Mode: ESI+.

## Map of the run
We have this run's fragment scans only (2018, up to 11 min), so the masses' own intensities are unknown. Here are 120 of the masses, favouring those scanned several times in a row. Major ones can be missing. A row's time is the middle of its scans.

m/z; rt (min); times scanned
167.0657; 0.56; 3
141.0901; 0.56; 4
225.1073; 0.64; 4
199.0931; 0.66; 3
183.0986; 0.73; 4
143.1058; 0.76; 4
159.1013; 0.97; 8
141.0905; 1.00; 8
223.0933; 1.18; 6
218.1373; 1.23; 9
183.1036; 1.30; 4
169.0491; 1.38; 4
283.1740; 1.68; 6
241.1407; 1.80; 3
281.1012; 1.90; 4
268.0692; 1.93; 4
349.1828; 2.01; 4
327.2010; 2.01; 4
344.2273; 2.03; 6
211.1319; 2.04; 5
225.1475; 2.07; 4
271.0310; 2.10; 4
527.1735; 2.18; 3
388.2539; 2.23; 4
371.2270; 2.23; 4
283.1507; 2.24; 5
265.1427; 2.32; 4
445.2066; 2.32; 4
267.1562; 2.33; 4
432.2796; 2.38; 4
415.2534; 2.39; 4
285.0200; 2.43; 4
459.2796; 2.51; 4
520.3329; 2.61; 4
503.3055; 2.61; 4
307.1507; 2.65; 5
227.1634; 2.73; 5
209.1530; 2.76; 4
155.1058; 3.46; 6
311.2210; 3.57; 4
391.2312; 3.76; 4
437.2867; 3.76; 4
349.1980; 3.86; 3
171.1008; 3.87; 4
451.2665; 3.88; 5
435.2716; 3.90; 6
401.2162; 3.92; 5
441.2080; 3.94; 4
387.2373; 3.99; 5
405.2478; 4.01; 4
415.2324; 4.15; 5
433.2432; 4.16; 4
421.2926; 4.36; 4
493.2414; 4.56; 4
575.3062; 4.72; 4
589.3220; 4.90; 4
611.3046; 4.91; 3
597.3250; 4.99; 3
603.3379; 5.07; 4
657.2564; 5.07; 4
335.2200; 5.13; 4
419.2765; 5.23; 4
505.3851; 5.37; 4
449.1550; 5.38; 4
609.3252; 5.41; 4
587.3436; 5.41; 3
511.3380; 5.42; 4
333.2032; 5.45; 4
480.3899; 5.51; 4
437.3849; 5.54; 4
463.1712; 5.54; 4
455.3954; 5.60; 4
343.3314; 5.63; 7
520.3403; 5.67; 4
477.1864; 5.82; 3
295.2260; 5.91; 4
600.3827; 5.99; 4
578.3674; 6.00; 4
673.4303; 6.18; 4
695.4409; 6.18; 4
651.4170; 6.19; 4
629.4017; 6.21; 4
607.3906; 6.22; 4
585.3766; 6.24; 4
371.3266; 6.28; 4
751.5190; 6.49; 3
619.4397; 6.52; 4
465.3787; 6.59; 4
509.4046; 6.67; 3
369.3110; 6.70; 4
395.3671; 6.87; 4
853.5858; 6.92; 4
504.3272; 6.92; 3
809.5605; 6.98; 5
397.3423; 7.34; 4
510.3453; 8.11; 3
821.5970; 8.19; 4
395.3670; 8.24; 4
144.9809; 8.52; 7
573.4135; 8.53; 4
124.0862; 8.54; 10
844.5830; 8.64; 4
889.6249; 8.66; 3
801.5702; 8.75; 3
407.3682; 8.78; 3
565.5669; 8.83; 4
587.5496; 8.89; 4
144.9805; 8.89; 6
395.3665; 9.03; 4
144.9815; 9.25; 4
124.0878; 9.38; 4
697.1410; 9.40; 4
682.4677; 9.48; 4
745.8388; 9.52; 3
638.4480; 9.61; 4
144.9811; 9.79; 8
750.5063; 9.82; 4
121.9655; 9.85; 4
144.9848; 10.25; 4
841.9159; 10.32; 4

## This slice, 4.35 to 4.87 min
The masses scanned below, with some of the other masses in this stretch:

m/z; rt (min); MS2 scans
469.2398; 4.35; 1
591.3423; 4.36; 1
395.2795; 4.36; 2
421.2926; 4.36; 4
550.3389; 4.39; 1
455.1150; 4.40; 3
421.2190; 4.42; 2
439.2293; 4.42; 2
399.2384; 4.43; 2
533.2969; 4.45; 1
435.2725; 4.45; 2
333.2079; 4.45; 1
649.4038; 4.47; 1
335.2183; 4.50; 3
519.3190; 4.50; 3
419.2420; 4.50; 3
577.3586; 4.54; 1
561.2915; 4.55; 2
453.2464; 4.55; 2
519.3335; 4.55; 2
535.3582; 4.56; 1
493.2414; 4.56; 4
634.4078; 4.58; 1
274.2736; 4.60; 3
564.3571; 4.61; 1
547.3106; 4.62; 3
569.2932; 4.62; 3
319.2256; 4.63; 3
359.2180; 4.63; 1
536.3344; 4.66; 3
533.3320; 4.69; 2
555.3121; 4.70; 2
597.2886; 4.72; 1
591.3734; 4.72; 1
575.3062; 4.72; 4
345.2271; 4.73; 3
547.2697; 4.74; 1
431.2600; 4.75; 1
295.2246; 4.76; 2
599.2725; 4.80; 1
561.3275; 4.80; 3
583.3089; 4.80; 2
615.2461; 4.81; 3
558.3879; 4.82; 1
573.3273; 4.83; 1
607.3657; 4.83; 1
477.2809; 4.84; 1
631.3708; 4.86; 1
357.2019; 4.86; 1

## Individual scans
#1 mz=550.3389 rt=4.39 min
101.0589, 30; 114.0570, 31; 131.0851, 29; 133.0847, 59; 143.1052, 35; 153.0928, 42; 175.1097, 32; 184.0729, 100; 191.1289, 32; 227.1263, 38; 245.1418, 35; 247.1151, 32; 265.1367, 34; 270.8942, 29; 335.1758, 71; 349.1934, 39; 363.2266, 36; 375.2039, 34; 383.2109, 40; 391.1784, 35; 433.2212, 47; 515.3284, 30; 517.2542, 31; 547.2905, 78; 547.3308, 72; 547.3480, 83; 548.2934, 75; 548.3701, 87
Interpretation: Small ions: 131.0851 C10H11+.

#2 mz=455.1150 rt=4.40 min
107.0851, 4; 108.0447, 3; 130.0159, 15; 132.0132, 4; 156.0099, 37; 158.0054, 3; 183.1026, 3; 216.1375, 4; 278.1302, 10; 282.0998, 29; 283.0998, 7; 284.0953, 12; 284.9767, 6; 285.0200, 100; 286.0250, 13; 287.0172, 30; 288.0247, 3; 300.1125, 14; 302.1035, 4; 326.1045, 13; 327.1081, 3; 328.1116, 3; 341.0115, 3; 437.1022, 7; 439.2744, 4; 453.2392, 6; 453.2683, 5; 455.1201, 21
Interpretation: Ion C19H24ClN4O5S+, likely [M+H]+ of C19H23ClN4O5S; structure open. Confidence 0.79.
Structure candidates for C19H23ClN4O5S [M+H]+, most likely first: O=C(O)CCCCCCCC(=O)Nc1ccc(S(=O)(=O)Nc2ccc(Cl)nn2)cc1 (in silico) (18%); not listed (82%)
Assigned peaks: m/z 107.0851 C8H11+; m/z 130.0159 C4H5ClN3+; m/z 156.0099 C4H4N4OS+•; m/z 216.1375 C14H18NO+; m/z 278.1302 C16H21ClNO+; m/z 282.0998 C13H17ClN3O2+; m/z 285.0200 C10H10ClN4O2S+; m/z 287.0172 C9H8ClN4O5+; m/z 437.1022 C19H22ClN4O4S+ loss of H2O

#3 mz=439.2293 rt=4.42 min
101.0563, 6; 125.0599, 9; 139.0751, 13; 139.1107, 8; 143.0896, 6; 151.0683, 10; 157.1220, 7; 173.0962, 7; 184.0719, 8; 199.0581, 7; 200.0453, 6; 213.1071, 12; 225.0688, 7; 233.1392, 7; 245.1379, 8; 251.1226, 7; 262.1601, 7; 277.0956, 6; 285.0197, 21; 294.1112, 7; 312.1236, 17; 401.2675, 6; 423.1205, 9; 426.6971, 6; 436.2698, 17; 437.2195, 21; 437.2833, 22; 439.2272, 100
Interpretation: Small ions: 157.1220 C9H17O2+, 125.0599 C7H9O2+.

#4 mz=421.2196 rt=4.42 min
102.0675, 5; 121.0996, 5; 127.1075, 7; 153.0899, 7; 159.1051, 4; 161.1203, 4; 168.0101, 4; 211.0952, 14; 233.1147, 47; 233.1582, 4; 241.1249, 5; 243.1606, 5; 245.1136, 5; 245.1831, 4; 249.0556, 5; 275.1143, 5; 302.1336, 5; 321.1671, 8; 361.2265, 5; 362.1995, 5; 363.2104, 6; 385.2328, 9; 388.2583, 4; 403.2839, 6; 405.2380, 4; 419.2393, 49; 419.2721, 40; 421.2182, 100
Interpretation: Best ion formula, uncertain: C21H34NaO7+.

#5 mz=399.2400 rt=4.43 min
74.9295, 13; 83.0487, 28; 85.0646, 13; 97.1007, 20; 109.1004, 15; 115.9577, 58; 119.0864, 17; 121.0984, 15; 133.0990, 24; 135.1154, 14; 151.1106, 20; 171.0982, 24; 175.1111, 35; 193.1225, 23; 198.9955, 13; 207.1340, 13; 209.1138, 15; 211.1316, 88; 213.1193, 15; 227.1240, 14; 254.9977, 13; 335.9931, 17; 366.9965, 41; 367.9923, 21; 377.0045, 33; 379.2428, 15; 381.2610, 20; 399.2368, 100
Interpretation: Small ions: 109.1004 C8H13+, 97.1007 C7H13+, 85.0646 C5H9O+.

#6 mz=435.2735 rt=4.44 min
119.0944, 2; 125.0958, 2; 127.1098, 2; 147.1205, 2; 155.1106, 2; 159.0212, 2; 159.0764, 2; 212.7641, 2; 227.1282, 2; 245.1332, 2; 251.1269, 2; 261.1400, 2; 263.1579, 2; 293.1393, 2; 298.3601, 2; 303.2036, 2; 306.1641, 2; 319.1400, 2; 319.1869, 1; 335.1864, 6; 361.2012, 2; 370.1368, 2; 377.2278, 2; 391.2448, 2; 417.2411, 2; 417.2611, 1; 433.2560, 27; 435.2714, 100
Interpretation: Best ion formula, uncertain: C25H39O6+.

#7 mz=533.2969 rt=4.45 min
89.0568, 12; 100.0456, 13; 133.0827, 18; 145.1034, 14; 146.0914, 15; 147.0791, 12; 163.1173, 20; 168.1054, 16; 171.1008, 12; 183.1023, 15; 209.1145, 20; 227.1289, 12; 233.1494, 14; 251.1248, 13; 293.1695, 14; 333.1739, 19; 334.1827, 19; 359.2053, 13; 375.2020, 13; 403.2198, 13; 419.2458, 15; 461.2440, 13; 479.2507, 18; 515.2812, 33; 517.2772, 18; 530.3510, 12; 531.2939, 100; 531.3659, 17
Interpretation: Small ions: 146.0914 C5H12N3O2+.

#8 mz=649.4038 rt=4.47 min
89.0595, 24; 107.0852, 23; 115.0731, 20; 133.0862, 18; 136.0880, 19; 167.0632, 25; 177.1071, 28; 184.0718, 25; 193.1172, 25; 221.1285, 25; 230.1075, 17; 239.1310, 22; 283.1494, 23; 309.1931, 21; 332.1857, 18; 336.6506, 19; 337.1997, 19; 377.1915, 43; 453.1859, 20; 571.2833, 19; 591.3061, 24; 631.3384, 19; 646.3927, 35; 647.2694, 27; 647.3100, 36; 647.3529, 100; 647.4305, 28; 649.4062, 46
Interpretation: Small ions: 133.0862 C6H13O3+, 107.0852 C8H11+, 89.0595 C4H9O2+. Commonly read as 133.0862 (polyethylene glycol unit), 89.0595 (polyethylene glycol unit), though other structures fit.

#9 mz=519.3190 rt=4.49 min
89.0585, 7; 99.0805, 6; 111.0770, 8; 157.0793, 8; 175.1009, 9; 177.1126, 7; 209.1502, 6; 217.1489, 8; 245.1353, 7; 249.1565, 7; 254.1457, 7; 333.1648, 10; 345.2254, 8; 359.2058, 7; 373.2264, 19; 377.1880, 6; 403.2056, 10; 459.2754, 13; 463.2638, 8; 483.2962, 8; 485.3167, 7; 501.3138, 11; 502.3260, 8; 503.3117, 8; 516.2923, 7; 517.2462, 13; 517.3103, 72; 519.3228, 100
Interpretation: Precursor loses 2 H2O to 483.2962. Small ions: 99.0805 C6H11O+.

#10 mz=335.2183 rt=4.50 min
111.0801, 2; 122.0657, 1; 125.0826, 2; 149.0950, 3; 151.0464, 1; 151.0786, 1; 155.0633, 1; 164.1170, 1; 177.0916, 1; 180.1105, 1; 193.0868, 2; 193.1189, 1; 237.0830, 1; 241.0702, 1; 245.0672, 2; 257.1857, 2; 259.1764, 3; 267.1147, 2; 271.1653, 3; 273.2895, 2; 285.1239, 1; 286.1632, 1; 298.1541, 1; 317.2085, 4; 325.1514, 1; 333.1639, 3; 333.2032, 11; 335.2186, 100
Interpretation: Best ion formula, uncertain: C18H32NaO4+. This scan alone may not settle the call.

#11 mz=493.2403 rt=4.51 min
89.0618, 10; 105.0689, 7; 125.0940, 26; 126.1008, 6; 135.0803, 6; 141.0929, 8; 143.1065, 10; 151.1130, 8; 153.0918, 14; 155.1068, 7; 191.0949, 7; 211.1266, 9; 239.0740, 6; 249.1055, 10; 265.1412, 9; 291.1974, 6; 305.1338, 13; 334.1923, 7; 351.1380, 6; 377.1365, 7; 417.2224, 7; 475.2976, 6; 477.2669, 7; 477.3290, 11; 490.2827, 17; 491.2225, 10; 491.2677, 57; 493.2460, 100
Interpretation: Small ions: 155.1068 C9H15O2+, 143.1065 C8H15O2+, 135.0803 C9H11O+, 105.0689 C8H9+.

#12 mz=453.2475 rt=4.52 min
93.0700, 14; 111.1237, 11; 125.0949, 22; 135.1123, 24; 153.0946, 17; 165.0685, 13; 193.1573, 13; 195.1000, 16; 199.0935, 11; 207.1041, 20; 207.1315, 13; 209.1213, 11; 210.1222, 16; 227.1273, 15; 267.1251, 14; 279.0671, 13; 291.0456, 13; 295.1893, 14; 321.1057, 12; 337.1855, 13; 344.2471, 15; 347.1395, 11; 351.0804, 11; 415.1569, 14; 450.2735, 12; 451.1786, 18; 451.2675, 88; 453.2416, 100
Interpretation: Small ions: 135.1123 C5H15N2O2+, 93.0700 C7H9+.

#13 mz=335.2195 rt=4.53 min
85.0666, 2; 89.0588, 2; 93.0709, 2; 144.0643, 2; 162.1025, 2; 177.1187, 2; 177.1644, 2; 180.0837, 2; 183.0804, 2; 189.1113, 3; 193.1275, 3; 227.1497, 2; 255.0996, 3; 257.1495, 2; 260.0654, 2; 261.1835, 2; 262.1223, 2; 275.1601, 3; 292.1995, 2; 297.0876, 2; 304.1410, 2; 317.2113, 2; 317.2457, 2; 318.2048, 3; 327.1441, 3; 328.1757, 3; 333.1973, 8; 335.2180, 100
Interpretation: Best ion formula, uncertain: C18H32NaO4+. This scan alone may not settle the call.

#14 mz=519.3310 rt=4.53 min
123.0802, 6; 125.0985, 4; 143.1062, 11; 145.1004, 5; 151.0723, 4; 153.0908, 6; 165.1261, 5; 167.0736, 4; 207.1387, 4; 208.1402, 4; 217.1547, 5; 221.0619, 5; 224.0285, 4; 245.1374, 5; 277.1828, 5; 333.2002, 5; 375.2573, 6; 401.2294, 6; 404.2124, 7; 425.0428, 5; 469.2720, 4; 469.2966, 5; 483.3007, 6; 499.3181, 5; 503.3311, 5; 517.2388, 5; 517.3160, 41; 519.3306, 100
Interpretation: Best ion formula, uncertain: C30H47O7+.

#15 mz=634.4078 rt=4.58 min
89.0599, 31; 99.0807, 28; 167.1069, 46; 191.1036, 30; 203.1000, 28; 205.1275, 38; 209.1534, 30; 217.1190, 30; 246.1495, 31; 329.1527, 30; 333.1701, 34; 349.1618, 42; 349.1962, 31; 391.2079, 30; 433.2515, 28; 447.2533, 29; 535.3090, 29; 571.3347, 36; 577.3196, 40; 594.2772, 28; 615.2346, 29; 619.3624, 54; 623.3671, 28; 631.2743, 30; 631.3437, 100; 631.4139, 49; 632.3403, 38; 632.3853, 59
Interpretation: Small ions: 167.1069 C10H15O2+, 99.0807 C6H11O+, 89.0599 C4H9O2+. Commonly read as 89.0599 (polyethylene glycol unit), though other structures fit.

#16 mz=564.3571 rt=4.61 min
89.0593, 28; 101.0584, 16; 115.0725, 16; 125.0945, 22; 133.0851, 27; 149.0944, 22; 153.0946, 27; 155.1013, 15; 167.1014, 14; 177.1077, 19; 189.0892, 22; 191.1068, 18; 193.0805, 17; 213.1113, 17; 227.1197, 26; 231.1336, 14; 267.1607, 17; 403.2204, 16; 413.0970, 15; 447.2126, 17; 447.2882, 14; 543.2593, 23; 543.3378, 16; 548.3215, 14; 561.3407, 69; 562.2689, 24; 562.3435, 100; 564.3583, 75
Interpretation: Small ions: 89.0593 C4H9O2+. Commonly read as 89.0593 (polyethylene glycol unit), though other structures fit.

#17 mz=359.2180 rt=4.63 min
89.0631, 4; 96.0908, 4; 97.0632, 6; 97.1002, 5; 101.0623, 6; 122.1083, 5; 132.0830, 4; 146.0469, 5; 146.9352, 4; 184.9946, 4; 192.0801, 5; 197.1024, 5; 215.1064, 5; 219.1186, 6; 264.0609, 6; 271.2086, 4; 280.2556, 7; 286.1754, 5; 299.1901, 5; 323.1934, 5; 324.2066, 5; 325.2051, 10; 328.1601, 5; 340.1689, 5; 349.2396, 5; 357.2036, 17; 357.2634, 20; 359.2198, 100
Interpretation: Best ion formula, uncertain: C20H32NaO4+. This scan alone may not settle the call.

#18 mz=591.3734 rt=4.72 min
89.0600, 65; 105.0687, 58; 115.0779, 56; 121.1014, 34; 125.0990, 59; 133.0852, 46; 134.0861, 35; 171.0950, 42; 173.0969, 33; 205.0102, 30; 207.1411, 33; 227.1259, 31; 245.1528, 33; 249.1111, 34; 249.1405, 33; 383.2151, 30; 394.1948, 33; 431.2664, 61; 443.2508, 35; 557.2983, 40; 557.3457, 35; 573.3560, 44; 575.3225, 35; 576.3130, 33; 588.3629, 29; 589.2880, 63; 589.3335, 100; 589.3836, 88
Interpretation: Small ions: 121.1014 C9H13+, 89.0600 C4H9O2+. Commonly read as 89.0600 (polyethylene glycol unit), though other structures fit.

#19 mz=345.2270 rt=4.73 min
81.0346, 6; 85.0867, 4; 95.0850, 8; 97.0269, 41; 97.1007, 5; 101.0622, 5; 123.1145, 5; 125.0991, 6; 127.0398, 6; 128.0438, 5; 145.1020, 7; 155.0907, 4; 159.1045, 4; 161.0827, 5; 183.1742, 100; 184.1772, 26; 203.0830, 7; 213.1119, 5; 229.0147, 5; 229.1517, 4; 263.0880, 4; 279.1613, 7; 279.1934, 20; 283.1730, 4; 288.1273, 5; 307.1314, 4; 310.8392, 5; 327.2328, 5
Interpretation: Ion C18H33O6+, likely [M+H]+ of C18H32O6; structure open. Confidence 0.81.
Assigned peaks: m/z 95.0850 C7H11+; m/z 97.1007 C7H13+; m/z 183.1742 C12H23O+; m/z 213.1119 C11H17O4+

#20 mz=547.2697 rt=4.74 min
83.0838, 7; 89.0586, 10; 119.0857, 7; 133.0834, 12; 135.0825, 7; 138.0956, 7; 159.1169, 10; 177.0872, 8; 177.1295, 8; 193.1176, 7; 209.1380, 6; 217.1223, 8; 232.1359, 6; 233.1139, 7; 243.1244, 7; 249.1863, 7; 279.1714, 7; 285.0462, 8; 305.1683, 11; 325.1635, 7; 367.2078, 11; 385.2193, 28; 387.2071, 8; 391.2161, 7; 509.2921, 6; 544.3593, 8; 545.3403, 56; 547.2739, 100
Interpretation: Small ions: 159.1169 C12H15+, 119.0857 C9H11+.

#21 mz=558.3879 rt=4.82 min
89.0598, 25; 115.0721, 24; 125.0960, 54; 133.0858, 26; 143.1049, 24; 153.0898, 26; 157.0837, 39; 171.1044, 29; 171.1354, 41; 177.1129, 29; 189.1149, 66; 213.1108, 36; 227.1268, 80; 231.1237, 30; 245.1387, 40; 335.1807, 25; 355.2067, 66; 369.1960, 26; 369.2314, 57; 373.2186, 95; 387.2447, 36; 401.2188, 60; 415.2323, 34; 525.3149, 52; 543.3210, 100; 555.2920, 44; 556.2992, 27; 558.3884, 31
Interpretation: Best ion formula, uncertain: C26H56NO11+.

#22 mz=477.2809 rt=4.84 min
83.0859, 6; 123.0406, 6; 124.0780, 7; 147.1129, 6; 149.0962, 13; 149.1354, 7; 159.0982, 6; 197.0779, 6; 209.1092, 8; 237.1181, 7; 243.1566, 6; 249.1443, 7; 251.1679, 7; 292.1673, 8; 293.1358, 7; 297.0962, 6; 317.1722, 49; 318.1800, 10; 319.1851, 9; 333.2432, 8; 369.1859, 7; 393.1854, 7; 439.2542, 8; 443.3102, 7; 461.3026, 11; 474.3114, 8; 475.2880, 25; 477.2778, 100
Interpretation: Small ions: 149.0962 C10H13O+, 147.1129 C6H15N2O2+, 83.0859 C6H11+.

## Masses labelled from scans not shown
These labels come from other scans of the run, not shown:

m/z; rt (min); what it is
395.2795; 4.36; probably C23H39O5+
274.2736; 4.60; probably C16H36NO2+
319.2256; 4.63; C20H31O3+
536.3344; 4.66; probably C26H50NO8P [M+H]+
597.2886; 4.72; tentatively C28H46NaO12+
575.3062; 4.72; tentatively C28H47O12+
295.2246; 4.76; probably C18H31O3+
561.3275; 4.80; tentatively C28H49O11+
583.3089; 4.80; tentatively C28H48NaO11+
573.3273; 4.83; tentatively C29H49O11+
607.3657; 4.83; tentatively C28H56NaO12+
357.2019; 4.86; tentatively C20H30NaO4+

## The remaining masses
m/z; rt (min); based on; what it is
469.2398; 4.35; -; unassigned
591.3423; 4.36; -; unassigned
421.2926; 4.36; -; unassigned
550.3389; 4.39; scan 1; unassigned
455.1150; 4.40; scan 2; probably C19H23ClN4O5S [M+H]+
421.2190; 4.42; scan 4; tentatively C21H34NaO7+
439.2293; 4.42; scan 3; unassigned
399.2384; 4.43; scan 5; unassigned
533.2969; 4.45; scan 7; unassigned
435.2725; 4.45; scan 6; tentatively C25H39O6+
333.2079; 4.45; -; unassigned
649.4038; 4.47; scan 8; unassigned
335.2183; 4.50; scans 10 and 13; tentatively C18H32NaO4+
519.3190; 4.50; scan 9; unassigned
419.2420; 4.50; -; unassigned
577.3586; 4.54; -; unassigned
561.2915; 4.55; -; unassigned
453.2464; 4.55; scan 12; unassigned
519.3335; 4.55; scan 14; tentatively C30H47O7+
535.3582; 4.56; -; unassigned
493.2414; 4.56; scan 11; unassigned
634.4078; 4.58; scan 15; unassigned
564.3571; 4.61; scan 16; unassigned
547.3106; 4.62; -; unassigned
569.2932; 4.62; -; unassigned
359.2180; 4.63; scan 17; tentatively C20H32NaO4+
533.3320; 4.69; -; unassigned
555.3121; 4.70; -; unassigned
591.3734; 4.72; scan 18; unassigned
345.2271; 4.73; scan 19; probably C18H32O6 [M+H]+
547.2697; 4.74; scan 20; unassigned
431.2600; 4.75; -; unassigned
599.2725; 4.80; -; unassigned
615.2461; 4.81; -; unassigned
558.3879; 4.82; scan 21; tentatively C26H56NO11+
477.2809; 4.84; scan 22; unassigned
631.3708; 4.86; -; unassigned